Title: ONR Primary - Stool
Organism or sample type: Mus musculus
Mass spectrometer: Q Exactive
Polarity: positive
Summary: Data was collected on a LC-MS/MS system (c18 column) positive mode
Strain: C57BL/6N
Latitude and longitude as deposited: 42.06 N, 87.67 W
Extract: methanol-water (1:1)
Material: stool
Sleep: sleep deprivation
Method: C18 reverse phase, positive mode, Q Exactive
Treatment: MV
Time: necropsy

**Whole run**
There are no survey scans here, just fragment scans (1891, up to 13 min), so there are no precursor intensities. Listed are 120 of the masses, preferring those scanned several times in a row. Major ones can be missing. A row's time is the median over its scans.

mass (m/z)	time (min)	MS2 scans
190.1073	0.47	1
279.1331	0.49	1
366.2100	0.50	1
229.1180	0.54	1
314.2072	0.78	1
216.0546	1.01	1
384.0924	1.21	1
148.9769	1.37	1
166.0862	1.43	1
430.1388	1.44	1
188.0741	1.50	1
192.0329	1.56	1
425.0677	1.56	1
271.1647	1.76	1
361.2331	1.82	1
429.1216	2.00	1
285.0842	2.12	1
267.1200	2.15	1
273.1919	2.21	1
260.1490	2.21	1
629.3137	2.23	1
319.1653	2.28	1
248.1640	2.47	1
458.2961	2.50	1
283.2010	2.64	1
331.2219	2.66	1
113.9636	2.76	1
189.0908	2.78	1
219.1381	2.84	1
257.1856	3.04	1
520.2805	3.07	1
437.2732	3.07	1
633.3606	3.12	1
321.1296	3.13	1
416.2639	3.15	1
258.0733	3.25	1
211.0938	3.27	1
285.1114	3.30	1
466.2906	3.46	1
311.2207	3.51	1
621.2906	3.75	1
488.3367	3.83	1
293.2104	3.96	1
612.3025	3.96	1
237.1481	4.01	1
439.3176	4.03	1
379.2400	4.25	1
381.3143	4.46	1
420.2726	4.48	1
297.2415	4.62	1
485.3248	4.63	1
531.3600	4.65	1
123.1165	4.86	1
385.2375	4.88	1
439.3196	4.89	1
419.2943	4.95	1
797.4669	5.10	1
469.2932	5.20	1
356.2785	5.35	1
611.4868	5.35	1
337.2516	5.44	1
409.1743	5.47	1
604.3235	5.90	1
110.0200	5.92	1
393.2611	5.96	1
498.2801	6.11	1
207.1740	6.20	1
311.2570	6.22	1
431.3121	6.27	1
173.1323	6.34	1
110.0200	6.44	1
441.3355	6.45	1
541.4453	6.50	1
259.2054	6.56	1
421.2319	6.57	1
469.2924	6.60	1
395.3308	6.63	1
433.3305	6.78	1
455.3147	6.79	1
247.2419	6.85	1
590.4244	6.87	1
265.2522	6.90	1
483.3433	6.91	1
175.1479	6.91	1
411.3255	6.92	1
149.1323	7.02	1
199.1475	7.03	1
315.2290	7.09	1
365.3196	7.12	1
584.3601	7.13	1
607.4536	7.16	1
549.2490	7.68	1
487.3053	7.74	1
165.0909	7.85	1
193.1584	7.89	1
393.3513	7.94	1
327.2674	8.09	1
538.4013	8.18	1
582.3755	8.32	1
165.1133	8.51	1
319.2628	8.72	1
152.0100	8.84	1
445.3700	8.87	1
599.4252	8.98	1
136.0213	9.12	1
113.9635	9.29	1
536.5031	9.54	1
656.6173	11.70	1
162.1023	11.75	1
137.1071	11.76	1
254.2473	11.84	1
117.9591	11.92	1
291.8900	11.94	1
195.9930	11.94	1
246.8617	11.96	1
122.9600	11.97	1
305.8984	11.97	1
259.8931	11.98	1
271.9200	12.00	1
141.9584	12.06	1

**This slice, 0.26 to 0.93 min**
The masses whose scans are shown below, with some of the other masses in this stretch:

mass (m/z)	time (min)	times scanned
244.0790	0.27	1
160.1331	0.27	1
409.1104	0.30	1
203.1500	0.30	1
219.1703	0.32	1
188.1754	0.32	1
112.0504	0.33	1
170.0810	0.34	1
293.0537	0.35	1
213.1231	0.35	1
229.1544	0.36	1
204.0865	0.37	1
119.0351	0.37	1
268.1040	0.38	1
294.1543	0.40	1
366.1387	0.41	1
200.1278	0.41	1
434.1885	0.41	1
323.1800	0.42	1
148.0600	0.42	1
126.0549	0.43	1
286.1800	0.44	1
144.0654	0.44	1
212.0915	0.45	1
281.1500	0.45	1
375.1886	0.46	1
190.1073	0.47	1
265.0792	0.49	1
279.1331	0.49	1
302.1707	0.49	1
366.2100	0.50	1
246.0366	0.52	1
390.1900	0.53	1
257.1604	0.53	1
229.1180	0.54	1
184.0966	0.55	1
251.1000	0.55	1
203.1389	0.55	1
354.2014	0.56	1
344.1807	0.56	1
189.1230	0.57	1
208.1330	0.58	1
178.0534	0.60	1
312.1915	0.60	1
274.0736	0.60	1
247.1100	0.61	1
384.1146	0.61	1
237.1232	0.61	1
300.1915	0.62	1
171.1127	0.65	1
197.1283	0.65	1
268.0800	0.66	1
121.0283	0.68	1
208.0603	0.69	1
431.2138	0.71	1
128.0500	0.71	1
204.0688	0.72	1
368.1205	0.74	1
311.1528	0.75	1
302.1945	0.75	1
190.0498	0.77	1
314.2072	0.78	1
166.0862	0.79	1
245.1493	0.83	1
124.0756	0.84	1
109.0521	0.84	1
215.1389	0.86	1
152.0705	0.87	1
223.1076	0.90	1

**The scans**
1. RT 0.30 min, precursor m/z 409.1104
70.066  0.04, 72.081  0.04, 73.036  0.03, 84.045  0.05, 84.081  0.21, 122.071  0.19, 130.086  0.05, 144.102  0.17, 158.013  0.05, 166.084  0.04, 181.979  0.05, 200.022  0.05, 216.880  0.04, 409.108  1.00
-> Fragments with one fitting formula: 144.102 C7H14NO2+, 130.086 C6H12NO2+, 122.071 C6H8N3+, 84.081 C5H10N+, 84.045 C4H6NO+, 72.081 C4H10N+, 70.066 C4H8N+. Commonly read as 84.081 (lysine or pipecolate immonium), 84.045 (glutamate or glutamine fragment), 70.066 (proline immonium), though other structures fit.

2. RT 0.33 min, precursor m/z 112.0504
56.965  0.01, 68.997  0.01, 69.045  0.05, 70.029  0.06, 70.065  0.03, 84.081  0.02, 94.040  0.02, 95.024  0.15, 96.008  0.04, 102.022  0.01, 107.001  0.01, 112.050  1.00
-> [M+H]+ of C4H5N3O, probably Cytosine, N=c1ccnc(O)[nH]1. Class: Diazines.
Peak assignments:
  112.050 C4H6N3O+ precursor
  95.024 C4H3N2O+ (NH3 lost)
  94.040 C4H4N3+ (H2O lost)
  70.029 C3H4NO+ (CH2N2 lost)
  69.045 C3H5N2+ (HNCO lost)
Possible structures for C4H5N3O [M+H]+ (probability):
  Cytosine, N=c1ccnc(O)[nH]1, p=0.72
  Isocytosine, Nc1nc(=O)cc[nH]1, p=0.04
  not listed, p=0.24

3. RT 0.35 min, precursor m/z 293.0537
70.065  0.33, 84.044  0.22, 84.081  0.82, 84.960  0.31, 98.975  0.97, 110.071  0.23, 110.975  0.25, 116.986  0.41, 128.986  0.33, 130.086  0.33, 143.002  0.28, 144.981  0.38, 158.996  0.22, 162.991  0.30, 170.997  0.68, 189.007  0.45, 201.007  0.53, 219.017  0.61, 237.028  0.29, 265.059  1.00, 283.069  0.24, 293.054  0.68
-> Reads as calcium adduct ion (CaC9H17O8+).

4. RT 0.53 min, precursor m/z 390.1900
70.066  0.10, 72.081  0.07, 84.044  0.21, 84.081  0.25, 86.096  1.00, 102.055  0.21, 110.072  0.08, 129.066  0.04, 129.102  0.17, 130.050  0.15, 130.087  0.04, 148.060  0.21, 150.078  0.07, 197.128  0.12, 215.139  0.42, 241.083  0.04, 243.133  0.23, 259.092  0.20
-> Fragments with one fitting formula: 148.060 C5H10NO4+, 130.050 C5H8NO3+, 129.102 C6H13N2O+, 102.055 C4H8NO2+, 86.096 C5H12N+, 84.081 C5H10N+, 84.044 C4H6NO+, 72.081 C4H10N+, 70.066 C4H8N+. Commonly read as 86.096 (leucine or isoleucine immonium), 84.081 (lysine or pipecolate immonium), 84.044 (glutamate or glutamine fragment), though other structures fit.

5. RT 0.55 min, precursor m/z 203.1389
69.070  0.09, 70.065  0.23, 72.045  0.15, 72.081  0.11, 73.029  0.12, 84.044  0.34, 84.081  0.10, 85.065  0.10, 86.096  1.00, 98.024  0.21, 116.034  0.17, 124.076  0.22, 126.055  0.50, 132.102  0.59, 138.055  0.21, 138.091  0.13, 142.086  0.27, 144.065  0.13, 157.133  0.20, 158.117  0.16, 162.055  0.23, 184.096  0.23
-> Likely formula C9H18N2O3 ([M+H]+, ion C9H19N2O3+). Class: Carboxylic acids and derivatives.
Peak assignments:
  158.117 C8H16NO2+ (CH3NO lost)
  157.133 C8H17N2O+ (CH2O2 lost)
  144.065 C6H10NO3+ (C3H9N lost)
  142.086 C7H12NO2+ (C2H7NO lost)
  138.091 C8H12NO+
  132.102 C6H14NO2+ (C3H5NO lost)
  126.055 C6H8NO2+
  124.076 C7H10NO+
  116.034 C4H6NO3+ (C5H13N lost)
  98.024 C4H4NO2+
  86.096 C5H12N+ (C4H7NO3 lost)
  85.065 C5H9O+ (C4H10N2O2 lost)
  84.081 C5H10N+ (C4H9NO3 lost)
  84.044 C4H6NO+ (C5H13NO2 lost)
  73.029 C3H5O2+ (C6H14N2O lost)
  72.081 C4H10N+ (C5H9NO3 lost)
  72.045 C3H6NO+ (C6H13NO2 lost)
  70.065 C4H8N+ (C5H11NO3 lost)
  69.070 C5H9+ (C4H10N2O3 lost)

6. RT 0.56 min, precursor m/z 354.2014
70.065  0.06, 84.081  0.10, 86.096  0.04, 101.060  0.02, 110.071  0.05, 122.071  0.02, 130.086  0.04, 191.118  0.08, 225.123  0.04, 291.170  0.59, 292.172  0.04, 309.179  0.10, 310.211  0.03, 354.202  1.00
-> Ion formula probably C17H28N3O5+.
Peak assignments:
  354.202 C17H28N3O5+ precursor
  310.211 C16H28N3O3+ (CO2 lost)
  309.179 C16H25N2O4+ (CH3NO lost)
  291.170 C16H23N2O3+ (CH5NO2 lost)
  225.123 C11H17N2O3+ (C6H11NO2 lost)
  191.118 C11H15N2O+ (C6H13NO4 lost)
  130.086 C6H12NO2+
  110.071 C5H8N3+
  86.096 C5H12N+
  84.081 C5H10N+
  70.065 C4H8N+

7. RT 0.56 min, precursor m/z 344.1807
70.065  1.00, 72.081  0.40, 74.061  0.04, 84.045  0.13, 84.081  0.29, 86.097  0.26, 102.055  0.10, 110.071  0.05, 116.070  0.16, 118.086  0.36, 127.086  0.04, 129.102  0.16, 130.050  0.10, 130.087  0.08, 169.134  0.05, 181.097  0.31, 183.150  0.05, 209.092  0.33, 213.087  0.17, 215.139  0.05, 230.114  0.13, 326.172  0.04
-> Likely formula C15H25N3O6 ([M+H]+, ion C15H26N3O6+).
Peak assignments:
  215.139 C10H19N2O3+ (C5H7NO3 lost)
  213.087 C9H13N2O4+ (C6H13NO2 lost)
  209.092 C10H13N2O3+ (C5H13NO3 lost)
  183.150 C10H19N2O+ (C5H7NO5 lost)
  181.097 C9H13N2O2+ (C6H13NO4 lost)
  169.134 C9H17N2O+ (C6H9NO5 lost)
  130.087 C6H12NO2+
  130.050 C5H8NO3+
  129.102 C6H13N2O+
  118.086 C5H12NO2+
  116.070 C5H10NO2+
  110.071 C5H8N3+
  102.055 C4H8NO2+
  86.097 C5H12N+
  84.081 C5H10N+
  84.045 C4H6NO+
  72.081 C4H10N+
  70.065 C4H8N+
Possible structures for C15H25N3O6 [M+H]+ (probability):
  Glu-Pro-Val, CC(C)C(NC(=O)C1CCCN1C(=O)C(N)CCC(=O)O)C(=O)O, p=0.25
  Glu-Val-Pro, CC(C)C(NC(=O)C(N)CCC(=O)O)C(=O)N1CCCC1C(=O)O, p=0.12
  not listed, p=0.63

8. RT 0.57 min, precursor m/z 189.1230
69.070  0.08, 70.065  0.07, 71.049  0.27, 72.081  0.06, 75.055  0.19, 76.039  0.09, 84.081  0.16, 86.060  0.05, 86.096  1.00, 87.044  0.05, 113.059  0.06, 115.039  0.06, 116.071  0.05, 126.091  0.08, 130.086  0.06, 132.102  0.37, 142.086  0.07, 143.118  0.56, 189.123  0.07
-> Likely formula C8H16N2O3 ([M+H]+, ion C8H17N2O3+). Class: Carboxylic acids and derivatives.
Peak assignments:
  189.123 C8H17N2O3+ precursor
  143.118 C7H15N2O+ (CH2O2 lost)
  142.086 C7H12NO2+ (CH5NO lost)
  132.102 C6H14NO2+ (C2H3NO lost)
  130.086 C6H12NO2+ (C2H5NO lost)
  126.091 C7H12NO+ (CH5NO2 lost)
  116.071 C5H10NO2+ (C3H7NO lost)
  115.039 C5H7O3+ (C3H10N2 lost)
  113.059 C6H9O2+ (C2H8N2O lost)
  87.044 C4H7O2+ (C4H10N2O lost)
  86.096 C5H12N+ (C3H5NO3 lost)
  86.060 C4H8NO+ (C4H9NO2 lost)
  84.081 C5H10N+ (C3H7NO3 lost)
  76.039 C2H6NO2+ (C6H11NO lost)
  75.055 C2H7N2O+ (C6H10O2 lost)
  72.081 C4H10N+ (C4H7NO3 lost)
  71.049 C4H7O+ (C4H10N2O2 lost)
  70.065 C4H8N+ (C4H9NO3 lost)
  69.070 C5H9+ (C3H8N2O3 lost)
Possible structures for C8H16N2O3 [M+H]+ (probability):
  Gly-Ile, CCC(C)C(NC(=O)CN)C(=O)O, p=0.14
  Gly-Leu, CC(C)CC(NC(=O)CN)C(=O)O, p=0.12
  not listed, p=0.74

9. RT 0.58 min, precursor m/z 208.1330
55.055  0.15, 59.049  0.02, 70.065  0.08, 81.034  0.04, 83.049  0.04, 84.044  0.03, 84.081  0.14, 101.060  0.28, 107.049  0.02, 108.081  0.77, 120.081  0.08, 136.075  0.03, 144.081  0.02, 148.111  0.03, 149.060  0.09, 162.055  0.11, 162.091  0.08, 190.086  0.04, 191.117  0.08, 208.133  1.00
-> The ion is C12H18NO2+.
Peak assignments:
  208.133 C12H18NO2+ precursor
  162.091 C10H12NO+ (C2H6O lost)
  149.060 C9H9O2+ (C3H9N lost)
  136.075 C8H10NO+ (C4H8O lost)
  120.081 C8H10N+ (C4H8O2 lost)
  108.081 C7H10N+ (C5H8O2 lost)
  101.060 C5H9O2+ (C7H9N lost)
  84.081 C5H10N+ (C7H8O2 lost)
  83.049 C5H7O+ (C7H11NO lost)
  81.034 C5H5O+ (C7H13NO lost)
  70.065 C4H8N+ (C8H10O2 lost)
  55.055 C4H7+ (C8H11NO2 lost)

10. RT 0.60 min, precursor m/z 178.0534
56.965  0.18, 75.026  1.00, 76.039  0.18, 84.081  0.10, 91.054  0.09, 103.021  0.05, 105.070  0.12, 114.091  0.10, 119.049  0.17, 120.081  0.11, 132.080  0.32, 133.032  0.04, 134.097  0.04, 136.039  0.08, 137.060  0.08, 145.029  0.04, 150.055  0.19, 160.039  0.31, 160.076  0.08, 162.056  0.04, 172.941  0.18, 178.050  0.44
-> Ion formula probably C6H12NO3S+.

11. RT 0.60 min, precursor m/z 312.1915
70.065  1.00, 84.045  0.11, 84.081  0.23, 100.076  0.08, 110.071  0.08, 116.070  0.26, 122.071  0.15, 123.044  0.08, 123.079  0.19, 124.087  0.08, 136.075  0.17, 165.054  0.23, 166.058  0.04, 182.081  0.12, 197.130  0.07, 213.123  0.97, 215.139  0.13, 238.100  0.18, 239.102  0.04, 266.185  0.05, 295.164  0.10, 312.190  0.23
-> Likely formula C15H25N3O4 ([M+H]+, ion C15H26N3O4+).
Peak assignments:
  312.190 C15H26N3O4+ precursor
  295.164 C15H23N2O4+ (NH3 lost)
  266.185 C14H24N3O2+ (CH2O2 lost)
  215.139 C10H19N2O3+ (C5H7NO lost)
  213.123 C10H17N2O3+ (C5H9NO lost)
  182.081 C9H12NO3+ (C6H14N2O lost)
  165.054 C9H9O3+ (C6H17N3O lost)
  136.075 C8H10NO+ (C7H16N2O3 lost)
  124.087 C6H10N3+ (C9H16O4 lost)
  123.079 C6H9N3+•
  123.044 C7H7O2+ (C8H19N3O2 lost)
  122.071 C6H8N3+ (C9H18O4 lost)
  116.070 C5H10NO2+ (C10H16N2O2 lost)
  110.071 C5H8N3+
  100.076 C5H10NO+
  84.081 C5H10N+
  84.045 C4H6NO+
  70.065 C4H8N+
Possible structures for C15H25N3O4 [M+H]+ (probability):
  NCCCCC(=O)N1CCCC1C(=O)N1CCCC1C(=O)O (in silico), p=0.16
  Val-pro-pro, CC(C)C(N)C(=O)N1CCCC1C(=O)N1CCCC1C(=O)O, p=0.08
  not listed, p=0.76

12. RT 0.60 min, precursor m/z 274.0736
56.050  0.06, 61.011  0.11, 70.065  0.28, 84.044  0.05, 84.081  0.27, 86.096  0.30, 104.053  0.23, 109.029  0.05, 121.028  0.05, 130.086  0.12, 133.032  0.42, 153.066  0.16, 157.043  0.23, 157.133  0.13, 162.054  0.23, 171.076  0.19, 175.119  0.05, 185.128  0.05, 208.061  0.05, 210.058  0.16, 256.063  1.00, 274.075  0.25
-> Likely formula C11H15NO5S ([M+H]+, ion C11H16NO5S+). Class: Carboxylic acids and derivatives.
Peak assignments:
  274.075 C11H16NO5S+ precursor
  256.063 C11H14NO4S+ (H2O lost)
  210.058 C10H12NO2S+ (CH2O2 + H2O lost)
  208.061 C10H10NO4+
  162.054 C9H8NO2+
  133.032 C5H9O2S+ (C6H7NO3 lost)
  130.086 C6H12NO2+ (C5H4O3S lost)
  121.028 C7H5O2+ (C4H11NO3S lost)
  109.029 C6H5O2+ (C5H11NO3S lost)
  104.053 C4H10NS+ (C7H6O5 lost)
  86.096 C5H12N+ (C6H4O5S lost)
  84.081 C5H10N+ (C6H6O5S lost)
  84.044 C4H6NO+ (C7H10O4S lost)
  70.065 C4H8N+
  61.011 C2H5S+
  56.050 C3H6N+
Possible structures for C11H15NO5S [M+H]+ (probability):
  CSCCC(NC(=O)c1ccc(CO)o1)C(=O)O (in silico), p=0.16
  not listed, p=0.84

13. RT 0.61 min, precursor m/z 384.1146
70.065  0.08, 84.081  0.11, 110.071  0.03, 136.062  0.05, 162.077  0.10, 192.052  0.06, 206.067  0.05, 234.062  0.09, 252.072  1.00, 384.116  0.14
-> Neutral formula C14H17N5O8 ([M+H]+); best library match S-N6-succinyladenosine, SMILES O=C(O)CC(Nc1ncnc2c1ncn2C1OC(CO)C(O)C1O)C(=O)O.
Peak assignments:
  384.116 C14H18N5O8+ precursor
  252.072 C9H10N5O4+ (*n1cnc2c(NC(CC(=O)O)C(=O)O)ncnc21)
  234.062 C9H8N5O3+ (C5H10O5 lost)
  206.067 C8H8N5O2+ (C6H10O6 lost)
  192.052 C7H6N5O2+ (C7H12O6 lost)
  162.077 C7H8N5+
  136.062 C5H6N5+ protonated adenine

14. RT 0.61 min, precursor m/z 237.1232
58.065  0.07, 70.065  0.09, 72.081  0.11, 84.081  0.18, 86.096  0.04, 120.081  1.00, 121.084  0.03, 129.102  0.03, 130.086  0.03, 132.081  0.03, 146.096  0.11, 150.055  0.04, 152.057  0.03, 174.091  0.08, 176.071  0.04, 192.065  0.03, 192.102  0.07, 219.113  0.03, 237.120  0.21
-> Likely formula C12H16N2O3 ([M+H]+, ion C12H17N2O3+).
Peak assignments:
  192.102 C11H14NO2+ (CH3NO lost)
  176.071 C10H10NO2+ (C2H7NO lost)
  174.091 C11H12NO+ (CH5NO2 lost)
  150.055 C8H8NO2+ (C4H9NO lost)
  146.096 C10H12N+ (C2H5NO3 lost)
  120.081 C8H10N+ (C4H7NO3 lost)
  86.096 C5H12N+ (C7H5NO3 lost)
  84.081 C5H10N+ (C7H7NO3 lost)
  72.081 C4H10N+ (C8H7NO3 lost)
  70.065 C4H8N+ (C8H9NO3 lost)
  58.065 C3H8N+ (C9H9NO3 lost)

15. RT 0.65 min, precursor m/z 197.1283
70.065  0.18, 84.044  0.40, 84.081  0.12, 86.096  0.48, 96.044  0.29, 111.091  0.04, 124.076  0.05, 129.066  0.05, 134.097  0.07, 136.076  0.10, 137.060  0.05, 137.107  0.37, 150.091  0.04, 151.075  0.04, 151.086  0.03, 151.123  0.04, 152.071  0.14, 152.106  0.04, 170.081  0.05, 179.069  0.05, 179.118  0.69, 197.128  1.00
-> The ion is C10H17N2O2+.
Peak assignments:
  197.128 C10H17N2O2+ precursor
  179.118 C10H15N2O+ (H2O lost)
  152.106 C9H14NO+ (CH3NO lost)
  152.071 C8H10NO2+ (C2H7N lost)
  151.123 C9H15N2+ (CH2O2 lost)
  151.086 C8H11N2O+ (C2H6O lost)
  151.075 C9H11O2+ (CH6N2 lost)
  150.091 C9H12NO+ (CH5NO lost)
  137.107 C8H13N2+ (C2H4O2 lost)
  137.060 C8H9O2+ (C2H8N2 lost)
  136.076 C8H10NO+ (C2H7NO lost)
  134.097 C9H12N+ (CH5NO2 lost)
  129.066 C5H9N2O2+ (C5H8 lost)
  124.076 C7H10NO+ (C3H7NO lost)
  111.091 C6H11N2+ (C4H6O2 lost)
  96.044 C5H6NO+ (C5H11NO lost)
  86.096 C5H12N+ (C5H5NO2 lost)
  84.081 C5H10N+ (C5H7NO2 lost)
  84.044 C4H6NO+ (C6H11NO lost)
  70.065 C4H8N+ (C6H9NO2 lost)

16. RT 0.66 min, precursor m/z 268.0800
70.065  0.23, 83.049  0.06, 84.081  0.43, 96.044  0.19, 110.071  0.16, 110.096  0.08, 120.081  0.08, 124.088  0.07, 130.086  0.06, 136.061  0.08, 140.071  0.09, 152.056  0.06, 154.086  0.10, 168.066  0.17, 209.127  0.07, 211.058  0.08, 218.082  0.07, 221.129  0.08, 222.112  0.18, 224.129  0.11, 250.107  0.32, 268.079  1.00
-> Fragments with one fitting formula: 168.066 C8H10NO3+, 154.086 C8H12NO2+, 140.071 C7H10NO2+, 136.061 C5H6N5+, 130.086 C6H12NO2+, 120.081 C8H10N+, 110.096 C7H12N+, 110.071 C5H8N3+, 96.044 C5H6NO+, 84.081 C5H10N+, 83.049 C5H7O+, 70.065 C4H8N+. Commonly read as 136.061 (protonated adenine), 120.081 (phenylalanine immonium), 110.071 (histidine immonium), though other structures fit.

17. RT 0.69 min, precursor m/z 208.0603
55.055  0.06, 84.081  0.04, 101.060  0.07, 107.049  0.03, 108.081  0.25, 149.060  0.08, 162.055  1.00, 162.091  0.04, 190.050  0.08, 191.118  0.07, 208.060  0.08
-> Likely formula C10H9NO4 ([M+H]+, ion C10H10NO4+).
Peak assignments:
  208.060 C10H10NO4+ precursor
  190.050 C10H8NO3+ (H2O lost)
  162.055 C9H8NO2+ (CH2O2 lost)
  149.060 C9H9O2+ (CHNO2 lost)
  108.081 C7H10N+ (C3O4 lost)
  55.055 C4H7+ (C6H3NO4 lost)

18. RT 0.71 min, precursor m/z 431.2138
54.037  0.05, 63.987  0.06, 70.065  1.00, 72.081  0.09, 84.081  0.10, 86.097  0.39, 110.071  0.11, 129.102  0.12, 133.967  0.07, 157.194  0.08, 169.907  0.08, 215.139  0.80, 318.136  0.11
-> Fragments with one fitting formula: 157.194 C11H25+, 129.102 C6H13N2O+, 110.071 C5H8N3+, 86.097 C5H12N+, 84.081 C5H10N+, 72.081 C4H10N+, 70.065 C4H8N+. Commonly read as 86.097 (leucine or isoleucine immonium), 70.065 (proline immonium), though other structures fit.

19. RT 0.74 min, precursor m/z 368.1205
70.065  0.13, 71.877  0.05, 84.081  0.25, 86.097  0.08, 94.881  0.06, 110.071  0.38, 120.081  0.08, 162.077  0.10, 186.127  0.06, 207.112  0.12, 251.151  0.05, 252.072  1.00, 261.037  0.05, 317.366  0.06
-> Likely formula C14H17N5O7 ([M+H]+, ion C14H18N5O7+). Class: Purine nucleosides.
Peak assignments:
  252.072 C9H10N5O4+ (C5H8O3 lost)
  207.112 C11H15N2O2+ (C3H3N3O5 lost)
  162.077 C7H8N5+
  120.081 C8H10N+
  110.071 C5H8N3+
  86.097 C5H12N+
  84.081 C5H10N+
  70.065 C4H8N+
Possible structures for C14H17N5O7 [M+H]+ (probability):
  O=C(O)CC(Nc1ncnc2c1ncn2C1CC(O)C(CO)O1)C(=O)O (in silico), p=0.20
  not listed, p=0.80

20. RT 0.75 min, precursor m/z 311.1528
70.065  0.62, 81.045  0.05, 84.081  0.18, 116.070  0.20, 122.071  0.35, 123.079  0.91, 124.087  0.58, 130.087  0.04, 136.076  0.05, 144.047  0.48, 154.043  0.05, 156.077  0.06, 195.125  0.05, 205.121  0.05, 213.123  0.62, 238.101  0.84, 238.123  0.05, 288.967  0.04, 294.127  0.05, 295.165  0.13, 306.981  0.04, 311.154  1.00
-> Fragments with one fitting formula: 156.077 C6H10N3O2+, 124.087 C6H10N3+, 122.071 C6H8N3+, 116.070 C5H10NO2+, 84.081 C5H10N+, 81.045 C4H5N2+, 70.065 C4H8N+. Commonly read as 84.081 (lysine or pipecolate immonium), 70.065 (proline immonium), though other structures fit.

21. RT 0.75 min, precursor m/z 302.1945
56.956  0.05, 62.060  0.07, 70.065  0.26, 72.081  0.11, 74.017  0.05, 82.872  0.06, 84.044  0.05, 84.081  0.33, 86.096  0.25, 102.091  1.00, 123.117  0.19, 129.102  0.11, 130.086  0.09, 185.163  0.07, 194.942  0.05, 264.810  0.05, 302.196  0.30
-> Fragments with one fitting formula: 130.086 C6H12NO2+, 129.102 C6H13N2O+, 123.117 C9H15+, 102.091 C5H12NO+, 86.096 C5H12N+, 84.081 C5H10N+, 72.081 C4H10N+, 70.065 C4H8N+, 62.060 C2H8NO+. Commonly read as 86.096 (leucine or isoleucine immonium), 84.081 (lysine or pipecolate immonium), 70.065 (proline immonium), though other structures fit. Tentative formulas, best first: C15H28NO5+ 0.23.

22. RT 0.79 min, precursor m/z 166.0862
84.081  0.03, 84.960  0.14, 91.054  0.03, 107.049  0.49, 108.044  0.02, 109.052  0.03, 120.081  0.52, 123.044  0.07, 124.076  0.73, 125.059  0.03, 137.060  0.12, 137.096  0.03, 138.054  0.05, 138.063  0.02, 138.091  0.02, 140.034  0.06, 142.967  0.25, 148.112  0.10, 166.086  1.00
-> Likely formula C9H11NO2 ([M+H]+, ion C9H12NO2+).
Peak assignments:
  166.086 C9H12NO2+ precursor
  138.054 C7H8NO2+ (C2H4 lost)
  137.060 C8H9O2+ (CH3N lost)
  125.059 C7H9O2+ (C2H3N lost)
  124.076 C7H10NO+ (C2H2O lost)
  123.044 C7H7O2+ (C2H5N lost)
  120.081 C8H10N+ (CH2O2 lost)
  107.049 C7H7O+ (C2H5NO lost)
Possible structures for C9H11NO2 [M+H]+ (probability):
  N-(4-hydroxy-2-methylphenyl)acetamide, CC(=O)Nc1ccc(O)cc1C, p=0.35
  not listed, p=0.65

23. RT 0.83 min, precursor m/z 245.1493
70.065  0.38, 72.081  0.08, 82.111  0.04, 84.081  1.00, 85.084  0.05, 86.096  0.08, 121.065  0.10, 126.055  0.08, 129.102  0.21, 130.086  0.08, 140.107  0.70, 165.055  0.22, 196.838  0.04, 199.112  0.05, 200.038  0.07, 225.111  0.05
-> Likely formula C11H20N2O4 ([M+H]+, ion C11H21N2O4+). Class: Carboxylic acids and derivatives.
Peak assignments:
  140.107 C8H14NO+ (C3H7NO3 lost)
  130.086 C6H12NO2+ (C5H9NO2 lost)
  129.102 C6H13N2O+ (C5H8O3 lost)
  126.055 C6H8NO2+ (C5H13NO2 lost)
  121.065 C8H9O+
  86.096 C5H12N+ (C6H9NO4 lost)
  84.081 C5H10N+ (C6H11NO4 lost)
  72.081 C4H10N+ (C7H11NO4 lost)
  70.065 C4H8N+ (C7H13NO4 lost)
Possible structures for C11H20N2O4 [M+H]+ (probability):
  2-acetamido-6-(propanoylamino)hexanoic acid, CCC(=O)NCCCCC(NC(C)=O)C(=O)O (in silico), p=0.22
  not listed, p=0.78

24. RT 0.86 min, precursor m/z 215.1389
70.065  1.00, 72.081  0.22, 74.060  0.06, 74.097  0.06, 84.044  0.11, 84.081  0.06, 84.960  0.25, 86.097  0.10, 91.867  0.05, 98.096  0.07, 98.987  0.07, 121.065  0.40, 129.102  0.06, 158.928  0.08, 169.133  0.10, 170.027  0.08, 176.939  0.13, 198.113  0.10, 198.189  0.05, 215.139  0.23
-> The ion is C10H19N2O3+.
Peak assignments:
  215.139 C10H19N2O3+ precursor
  198.113 C10H16NO3+ (NH3 lost)
  169.133 C9H17N2O+ (CH2O2 lost)
  129.102 C6H13N2O+ (C4H6O2 lost)
  121.065 C8H9O+
  98.096 C6H12N+ (C4H7NO3 lost)
  86.097 C5H12N+ (C5H7NO3 lost)
  84.081 C5H10N+ (C5H9NO3 lost)
  84.044 C4H6NO+ (C6H13NO2 lost)
  74.097 C4H12N+ (C6H7NO3 lost)
  74.060 C3H8NO+ (C7H11NO2 lost)
  72.081 C4H10N+ (C6H9NO3 lost)
  70.065 C4H8N+ (C6H11NO3 lost)

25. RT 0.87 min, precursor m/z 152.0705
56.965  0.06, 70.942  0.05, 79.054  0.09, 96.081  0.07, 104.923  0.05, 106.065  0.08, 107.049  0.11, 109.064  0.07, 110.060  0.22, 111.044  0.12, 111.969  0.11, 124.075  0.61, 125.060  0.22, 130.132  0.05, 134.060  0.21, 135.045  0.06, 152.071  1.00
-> The ion is C8H10NO2+.
Peak assignments:
  152.071 C8H10NO2+ precursor
  135.045 C8H7O2+ (NH3 lost)
  134.060 C8H8NO+ (H2O lost)
  125.060 C7H9O2+ (HCN lost)
  124.075 C7H10NO+ (CO lost)
  111.044 C6H7O2+ (C2H3N lost)
  110.060 C6H8NO+ (C2H2O lost)
  109.064 C7H9O+ (HNCO lost)
  107.049 C7H7O+ (CH3NO lost)
  106.065 C7H8N+ (CH2O2 lost)
  96.081 C6H10N+ (C2O2 lost)
  79.054 C6H7+ (C2H3NO2 lost)

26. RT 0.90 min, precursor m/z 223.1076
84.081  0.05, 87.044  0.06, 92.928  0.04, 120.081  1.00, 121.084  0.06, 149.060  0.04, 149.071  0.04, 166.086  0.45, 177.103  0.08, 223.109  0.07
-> Glycyl-L-phenylalanine, C11H14N2O3, [M+H]+, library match (level 2). SMILES NCC(=O)NC(Cc1ccccc1)C(=O)O. (Organic acids and derivatives > Carboxylic acids and derivatives).
Peak assignments:
  223.109 C11H15N2O3+ precursor
  177.103 C10H13N2O+ (CH2O2 lost)
  166.086 C9H12NO2+ (*NC(Cc1ccccc1)C(=O)O)
  149.060 C9H9O2+ (*C(Cc1ccccc1)C(=O)O)
  120.081 C8H10N+ phenylalanine immonium

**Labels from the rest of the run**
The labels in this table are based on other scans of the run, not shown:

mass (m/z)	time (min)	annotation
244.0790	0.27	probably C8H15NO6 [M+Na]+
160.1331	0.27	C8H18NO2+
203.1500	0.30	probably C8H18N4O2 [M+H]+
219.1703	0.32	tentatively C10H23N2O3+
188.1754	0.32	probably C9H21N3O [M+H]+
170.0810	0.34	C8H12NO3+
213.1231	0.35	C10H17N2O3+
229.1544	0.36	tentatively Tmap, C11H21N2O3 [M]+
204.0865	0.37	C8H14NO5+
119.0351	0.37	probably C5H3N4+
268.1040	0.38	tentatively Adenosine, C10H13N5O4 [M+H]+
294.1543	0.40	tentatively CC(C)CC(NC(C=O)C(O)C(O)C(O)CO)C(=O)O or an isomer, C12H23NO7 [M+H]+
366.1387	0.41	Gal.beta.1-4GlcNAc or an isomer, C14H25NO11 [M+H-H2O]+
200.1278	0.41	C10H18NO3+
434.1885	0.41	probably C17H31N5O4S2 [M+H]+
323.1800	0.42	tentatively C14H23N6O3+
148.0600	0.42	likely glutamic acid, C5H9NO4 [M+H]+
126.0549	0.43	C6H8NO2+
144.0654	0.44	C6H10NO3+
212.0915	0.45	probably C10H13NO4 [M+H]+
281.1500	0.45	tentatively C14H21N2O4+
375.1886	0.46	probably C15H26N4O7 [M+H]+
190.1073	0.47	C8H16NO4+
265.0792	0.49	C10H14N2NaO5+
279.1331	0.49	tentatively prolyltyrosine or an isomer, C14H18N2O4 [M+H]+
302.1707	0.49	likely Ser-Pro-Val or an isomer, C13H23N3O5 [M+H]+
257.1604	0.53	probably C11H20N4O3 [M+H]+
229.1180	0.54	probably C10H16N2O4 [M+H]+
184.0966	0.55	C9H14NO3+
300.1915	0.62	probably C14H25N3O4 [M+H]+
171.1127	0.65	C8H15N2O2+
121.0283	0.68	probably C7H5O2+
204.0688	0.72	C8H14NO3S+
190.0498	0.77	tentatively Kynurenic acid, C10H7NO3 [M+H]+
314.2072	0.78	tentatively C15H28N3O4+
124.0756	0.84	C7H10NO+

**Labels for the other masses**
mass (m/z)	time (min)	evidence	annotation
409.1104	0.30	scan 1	unlabelled
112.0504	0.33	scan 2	likely Cytosine, C4H5N3O [M+H]+
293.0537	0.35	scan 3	probably a calcium adduct ion
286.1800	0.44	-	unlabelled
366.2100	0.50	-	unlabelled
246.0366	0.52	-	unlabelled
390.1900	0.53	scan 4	unlabelled
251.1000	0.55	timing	probably [M+Na]+ of the molecule that gives 229.1180 (C10H16N2O4)
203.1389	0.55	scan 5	probably C9H18N2O3 [M+H]+
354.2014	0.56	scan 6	tentatively C17H28N3O5+
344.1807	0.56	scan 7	probably C15H25N3O6 [M+H]+
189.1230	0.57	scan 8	probably C8H16N2O3 [M+H]+
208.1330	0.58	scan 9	C12H18NO2+
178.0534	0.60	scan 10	tentatively C6H12NO3S+
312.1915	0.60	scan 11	probably C15H25N3O4 [M+H]+
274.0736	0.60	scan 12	probably C11H15NO5S [M+H]+
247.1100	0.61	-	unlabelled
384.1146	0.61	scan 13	putatively S-N6-succinyladenosine, C14H17N5O8 [M+H]+
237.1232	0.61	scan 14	probably C12H16N2O3 [M+H]+
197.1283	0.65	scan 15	C10H17N2O2+
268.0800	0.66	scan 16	unlabelled
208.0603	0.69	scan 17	probably C10H9NO4 [M+H]+
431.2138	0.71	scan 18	unlabelled
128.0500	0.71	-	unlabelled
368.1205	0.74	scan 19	probably C14H17N5O7 [M+H]+
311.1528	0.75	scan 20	unlabelled
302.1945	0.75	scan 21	unlabelled
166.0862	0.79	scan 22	probably C9H11NO2 [M+H]+
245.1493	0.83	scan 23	probably C11H20N2O4 [M+H]+
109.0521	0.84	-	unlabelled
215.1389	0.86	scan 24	C10H19N2O3+
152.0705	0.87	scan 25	C8H10NO2+
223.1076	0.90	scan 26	putatively Glycyl-L-phenylalanine, C11H14N2O3 [M+H]+

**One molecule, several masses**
- At 0.54 min, 2 masses probably come from one molecule, C10H16N2O4: 229.1180 [M+H]+ and 251.1000 [M+Na]+.